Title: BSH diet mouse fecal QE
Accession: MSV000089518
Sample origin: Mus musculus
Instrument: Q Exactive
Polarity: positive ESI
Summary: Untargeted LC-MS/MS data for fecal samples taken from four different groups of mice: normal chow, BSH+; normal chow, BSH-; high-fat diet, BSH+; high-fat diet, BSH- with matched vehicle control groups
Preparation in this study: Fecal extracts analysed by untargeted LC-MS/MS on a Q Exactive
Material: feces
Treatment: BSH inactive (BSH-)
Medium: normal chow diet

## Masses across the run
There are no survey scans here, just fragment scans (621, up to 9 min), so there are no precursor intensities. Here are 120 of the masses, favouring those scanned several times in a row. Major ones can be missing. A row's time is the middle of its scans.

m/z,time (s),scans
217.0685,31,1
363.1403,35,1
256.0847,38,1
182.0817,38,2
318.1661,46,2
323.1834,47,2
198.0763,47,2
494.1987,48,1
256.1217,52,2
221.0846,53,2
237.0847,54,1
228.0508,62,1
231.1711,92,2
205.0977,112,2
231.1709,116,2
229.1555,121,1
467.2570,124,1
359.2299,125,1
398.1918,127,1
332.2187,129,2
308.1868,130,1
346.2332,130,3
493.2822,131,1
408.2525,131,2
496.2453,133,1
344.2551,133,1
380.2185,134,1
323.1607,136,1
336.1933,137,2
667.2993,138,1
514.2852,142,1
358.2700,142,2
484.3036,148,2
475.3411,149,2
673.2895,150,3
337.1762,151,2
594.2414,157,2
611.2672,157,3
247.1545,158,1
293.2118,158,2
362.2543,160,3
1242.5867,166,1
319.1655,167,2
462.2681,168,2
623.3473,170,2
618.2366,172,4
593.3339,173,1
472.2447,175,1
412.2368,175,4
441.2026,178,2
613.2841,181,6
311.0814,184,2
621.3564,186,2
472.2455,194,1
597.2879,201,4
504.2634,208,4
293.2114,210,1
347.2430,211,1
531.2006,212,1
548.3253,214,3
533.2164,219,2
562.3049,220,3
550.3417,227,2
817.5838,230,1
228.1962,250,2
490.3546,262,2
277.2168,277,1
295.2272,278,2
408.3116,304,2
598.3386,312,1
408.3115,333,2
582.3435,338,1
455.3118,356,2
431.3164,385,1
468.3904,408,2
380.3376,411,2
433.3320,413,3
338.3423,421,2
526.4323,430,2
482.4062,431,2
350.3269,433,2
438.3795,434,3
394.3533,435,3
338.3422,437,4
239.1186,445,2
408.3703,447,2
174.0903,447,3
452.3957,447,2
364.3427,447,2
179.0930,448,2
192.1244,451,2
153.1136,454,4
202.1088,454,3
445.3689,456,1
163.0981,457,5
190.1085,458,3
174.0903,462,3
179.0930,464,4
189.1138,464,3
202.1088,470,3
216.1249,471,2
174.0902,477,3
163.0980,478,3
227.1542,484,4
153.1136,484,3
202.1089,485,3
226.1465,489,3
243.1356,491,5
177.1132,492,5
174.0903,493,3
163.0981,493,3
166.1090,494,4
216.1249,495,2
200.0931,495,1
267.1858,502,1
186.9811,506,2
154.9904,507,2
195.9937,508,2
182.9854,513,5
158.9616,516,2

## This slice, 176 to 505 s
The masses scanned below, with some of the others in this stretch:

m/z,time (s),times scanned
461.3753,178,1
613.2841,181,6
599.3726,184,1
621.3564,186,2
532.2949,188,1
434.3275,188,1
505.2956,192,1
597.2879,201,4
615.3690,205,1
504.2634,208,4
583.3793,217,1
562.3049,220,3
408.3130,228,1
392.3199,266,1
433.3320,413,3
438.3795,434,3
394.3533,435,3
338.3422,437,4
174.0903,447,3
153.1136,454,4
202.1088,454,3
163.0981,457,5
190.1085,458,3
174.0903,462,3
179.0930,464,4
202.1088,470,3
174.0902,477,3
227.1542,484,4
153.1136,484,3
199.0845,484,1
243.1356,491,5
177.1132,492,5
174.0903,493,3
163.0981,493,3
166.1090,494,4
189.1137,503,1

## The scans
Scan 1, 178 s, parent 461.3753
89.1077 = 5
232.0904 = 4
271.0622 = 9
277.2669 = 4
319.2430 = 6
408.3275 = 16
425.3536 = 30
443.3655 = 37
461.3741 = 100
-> Ion C28H49N2O3+, likely [M+H]+ of C28H48N2O3; structure open. Class: Steroids and steroid derivatives.
Peak assignments:
- m/z 461.3741 precursor
- m/z 443.3655 C28H47N2O2+ loss of H2O
- m/z 425.3536 C28H45N2O+ loss of 2 H2O
- m/z 408.3275 C28H42NO+ loss of 2 H2O + NH3
- m/z 89.1077 C4H13N2+
Possible structures for C28H50N2O4 [M+H-H2O]+ (probability):
- Putrescine-CA, CC(CCC(=O)NCCCCN)C1CCC2C3C(O)CC4CC(O)CCC4(C)C3CC(O)C12C 16%
- other 84%

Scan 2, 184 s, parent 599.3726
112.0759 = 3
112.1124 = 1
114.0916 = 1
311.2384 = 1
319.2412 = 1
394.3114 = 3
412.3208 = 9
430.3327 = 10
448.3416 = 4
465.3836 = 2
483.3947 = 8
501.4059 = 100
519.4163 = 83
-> Ion C31H55N2O7S+, likely [M+H]+ of C31H54N2O7S; structure open.
Peak assignments:
- m/z 519.4163 C31H55N2O4+ loss of SO3
- m/z 501.4059 C31H53N2O3+ loss of H2O4S
- m/z 430.3327 C27H44NO3+
- m/z 412.3208 C27H42NO2+

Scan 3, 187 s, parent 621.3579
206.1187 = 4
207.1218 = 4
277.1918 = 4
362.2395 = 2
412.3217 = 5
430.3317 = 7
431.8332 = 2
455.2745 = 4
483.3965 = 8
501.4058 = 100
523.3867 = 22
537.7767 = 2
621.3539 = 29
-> Comes out with scan 2, and the two masses fit one molecule, C31H54N2O7S, as [M+H]+ there and [M+Na]+ here. That would make the ion C31H54N2NaO7S+.

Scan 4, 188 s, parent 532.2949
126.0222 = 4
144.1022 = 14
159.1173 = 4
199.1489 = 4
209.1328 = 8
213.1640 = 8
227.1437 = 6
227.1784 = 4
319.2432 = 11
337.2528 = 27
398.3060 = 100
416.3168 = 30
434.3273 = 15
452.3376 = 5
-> Composition C26H46NO8S+; not identified further.

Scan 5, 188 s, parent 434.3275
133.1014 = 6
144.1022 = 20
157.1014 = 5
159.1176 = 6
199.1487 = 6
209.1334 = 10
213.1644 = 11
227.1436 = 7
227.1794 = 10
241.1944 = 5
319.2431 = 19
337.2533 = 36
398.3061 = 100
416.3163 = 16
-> [M+H-H2O]+ of C26H45NO5; probably CC(CCC(=O)OCCN)C1CCC2C3C(O)CC4CC(O)CCC4(C)C3CC(O)C12C or a near isomer. Class: Steroids and steroid derivatives.
Peak assignments:
- m/z 416.3163 C26H42NO3+ loss of H2O
- m/z 398.3061 C26H40NO2+ loss of 2 H2O
- m/z 337.2533 C24H33O+
- m/z 319.2431 C24H31+
- m/z 227.1794 C17H23+
- m/z 227.1436 C16H19O+
- m/z 213.1644 C16H21+
- m/z 209.1334 C16H17+
- m/z 199.1487 C15H19+
- m/z 159.1176 C12H15+
- m/z 157.1014 C12H13+
- m/z 144.1022 C7H14NO2+
- m/z 133.1014 C10H13+
Possible structures for C26H45NO5 [M+H-H2O]+ (probability):
- CC(CCC(=O)OCCN)C1CCC2C3C(O)CC4CC(O)CCC4(C)C3CC(O)C12C 39%
- CC(CCC(=O)NCCO)C1CCC2C3C(O)CC4CC(O)CCC4(C)C3CC(O)C12C (in silico) 4%
- other 57%

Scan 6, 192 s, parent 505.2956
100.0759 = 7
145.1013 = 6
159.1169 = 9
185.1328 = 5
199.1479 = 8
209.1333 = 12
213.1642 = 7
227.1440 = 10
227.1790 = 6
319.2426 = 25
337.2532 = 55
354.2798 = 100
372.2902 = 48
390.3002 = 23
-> Low-mass fragments fit 159.1169 C12H15+, 145.1013 C11H13+, 100.0759 C5H10NO+.

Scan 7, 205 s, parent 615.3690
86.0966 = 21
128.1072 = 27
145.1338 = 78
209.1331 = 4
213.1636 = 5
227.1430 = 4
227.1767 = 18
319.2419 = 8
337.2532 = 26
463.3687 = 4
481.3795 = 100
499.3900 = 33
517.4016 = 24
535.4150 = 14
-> Ion C31H55N2O8S+, likely [M+H]+ of C31H54N2O8S; structure open. Class: Steroids and steroid derivatives.
Peak assignments:
- m/z 517.4016 C31H53N2O4+ loss of H2O4S
- m/z 227.1767 C12H23N2O2+
- m/z 213.1636 C16H21+
- m/z 145.1338 C7H17N2O+
- m/z 128.1072 C7H14NO+
- m/z 86.0966 C5H12N+
Possible structures for C31H54N2O8S [M+H]+ (probability):
- CC(=O)NCCCCCNC(=O)CCC(C)C1CCC2C3C(O)CC4CC(OS(=O)(=O)O)CCC4(C)C3CC(O)C12C (in silico) 14%
- CC(=O)NCCCCCNC(=O)CCC(C)C1CCC2C3C(OS(=O)(=O)O)CC4CC(O)CCC4(C)C3CC(O)C12C (in silico) 5%
- other 81%

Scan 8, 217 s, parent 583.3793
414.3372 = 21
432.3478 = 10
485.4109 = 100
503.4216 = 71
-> Ion formula probably C31H55N2O6S+. Class: Steroids and steroid derivatives.
Peak assignments:
- m/z 503.4216 C31H55N2O3+ loss of SO3
- m/z 485.4109 C31H53N2O2+ loss of H2O4S
- m/z 432.3478 C27H46NO3+
- m/z 414.3372 C27H44NO2+

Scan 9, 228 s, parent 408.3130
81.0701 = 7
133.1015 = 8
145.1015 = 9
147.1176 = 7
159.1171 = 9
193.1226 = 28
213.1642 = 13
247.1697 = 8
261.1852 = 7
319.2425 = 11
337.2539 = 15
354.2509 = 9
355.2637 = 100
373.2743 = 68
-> Tentatively 7alpha-hydroxy-3-oxo-5beta-cholan-24-oate, CC(CCC(=O)O)C1CCC2C3C(O)CC4CC(=O)CCC4(C)C3CCC12C or a related isomer (C24H38O4, [M+NH4]+). Class: Steroids and steroid derivatives.
Peak assignments:
- m/z 373.2743 C24H37O3+ loss of H2O + NH3
- m/z 355.2637 C24H35O2+ loss of 2 H2O + NH3
- m/z 337.2539 C24H33O+
- m/z 319.2425 C24H31+
- m/z 261.1852 C17H25O2+
- m/z 247.1697 C16H23O2+
- m/z 213.1642 C16H21+
- m/z 193.1226 C12H17O2+
- m/z 159.1171 C12H15+
- m/z 147.1176 C11H15+
- m/z 145.1015 C11H13+
- m/z 133.1015 C10H13+
- m/z 81.0701 C6H9+

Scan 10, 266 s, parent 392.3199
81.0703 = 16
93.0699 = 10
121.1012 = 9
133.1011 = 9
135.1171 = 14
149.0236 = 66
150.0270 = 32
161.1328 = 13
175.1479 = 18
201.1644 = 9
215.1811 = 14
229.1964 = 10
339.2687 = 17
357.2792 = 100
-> Low-mass fragments fit 161.1328 C12H17+, 135.1171 C10H15+, 133.1011 C10H13+, 121.1012 C9H13+, 93.0699 C7H9+, 81.0703 C6H9+.

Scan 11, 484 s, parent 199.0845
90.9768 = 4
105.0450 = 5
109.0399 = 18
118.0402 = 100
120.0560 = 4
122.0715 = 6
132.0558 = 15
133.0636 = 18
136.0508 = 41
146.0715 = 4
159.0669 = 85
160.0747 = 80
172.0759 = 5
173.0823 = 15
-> Low-mass fragments fit 159.0669 C8H7N4+, 132.0558 C7H6N3+, 122.0715 C6H8N3+, 109.0399 C5H5N2O+.

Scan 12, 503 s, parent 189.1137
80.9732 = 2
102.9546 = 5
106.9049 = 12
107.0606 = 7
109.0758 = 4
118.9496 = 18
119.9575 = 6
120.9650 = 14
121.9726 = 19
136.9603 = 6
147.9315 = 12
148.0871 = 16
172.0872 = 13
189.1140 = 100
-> Composition C10H13N4+; not identified further. A better scan would help confirm this.

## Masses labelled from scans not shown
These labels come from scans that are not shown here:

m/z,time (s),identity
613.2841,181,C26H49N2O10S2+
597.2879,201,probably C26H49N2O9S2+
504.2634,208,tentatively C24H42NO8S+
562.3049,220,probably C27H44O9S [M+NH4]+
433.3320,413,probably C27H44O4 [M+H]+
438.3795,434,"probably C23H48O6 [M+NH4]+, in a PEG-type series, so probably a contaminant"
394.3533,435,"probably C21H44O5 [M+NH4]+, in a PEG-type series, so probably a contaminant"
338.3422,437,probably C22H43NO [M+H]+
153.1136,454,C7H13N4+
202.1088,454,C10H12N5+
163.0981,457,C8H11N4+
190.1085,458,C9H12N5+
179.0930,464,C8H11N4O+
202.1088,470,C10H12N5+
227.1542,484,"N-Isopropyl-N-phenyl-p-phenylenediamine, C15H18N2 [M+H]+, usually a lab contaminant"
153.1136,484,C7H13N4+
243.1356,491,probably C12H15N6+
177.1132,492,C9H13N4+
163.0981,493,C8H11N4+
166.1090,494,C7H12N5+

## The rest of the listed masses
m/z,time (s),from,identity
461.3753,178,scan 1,probably C28H48N2O3 [M+H]+
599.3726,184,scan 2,probably C31H54N2O7S [M+H]+
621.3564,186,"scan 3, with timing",probably [M+Na]+ of the molecule that gives 599.3726 (C31H54N2O7S)
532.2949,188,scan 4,probably C26H46NO8S+
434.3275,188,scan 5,"likely CC(CCC(=O)OCCN)C1CCC2C3C(O)CC4CC(O)CCC4(C)C3CC(O)C12C or an isomer, C26H45NO5 [M+H-H2O]+"
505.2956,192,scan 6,not assigned
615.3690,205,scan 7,probably C31H54N2O8S [M+H]+
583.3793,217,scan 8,tentatively C31H55N2O6S+
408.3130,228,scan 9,"tentatively 7alpha-hydroxy-3-oxo-5beta-cholan-24-oate or an isomer, C24H38O4 [M+NH4]+"
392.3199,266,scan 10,not assigned
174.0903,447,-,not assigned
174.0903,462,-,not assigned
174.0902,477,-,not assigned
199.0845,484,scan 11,not assigned
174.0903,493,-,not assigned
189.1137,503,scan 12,probably C10H13N4+

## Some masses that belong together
- At 184 s, 2 masses probably come from one molecule, C31H54N2O7S: 599.3726 [M+H]+ and 621.3564 [M+Na]+.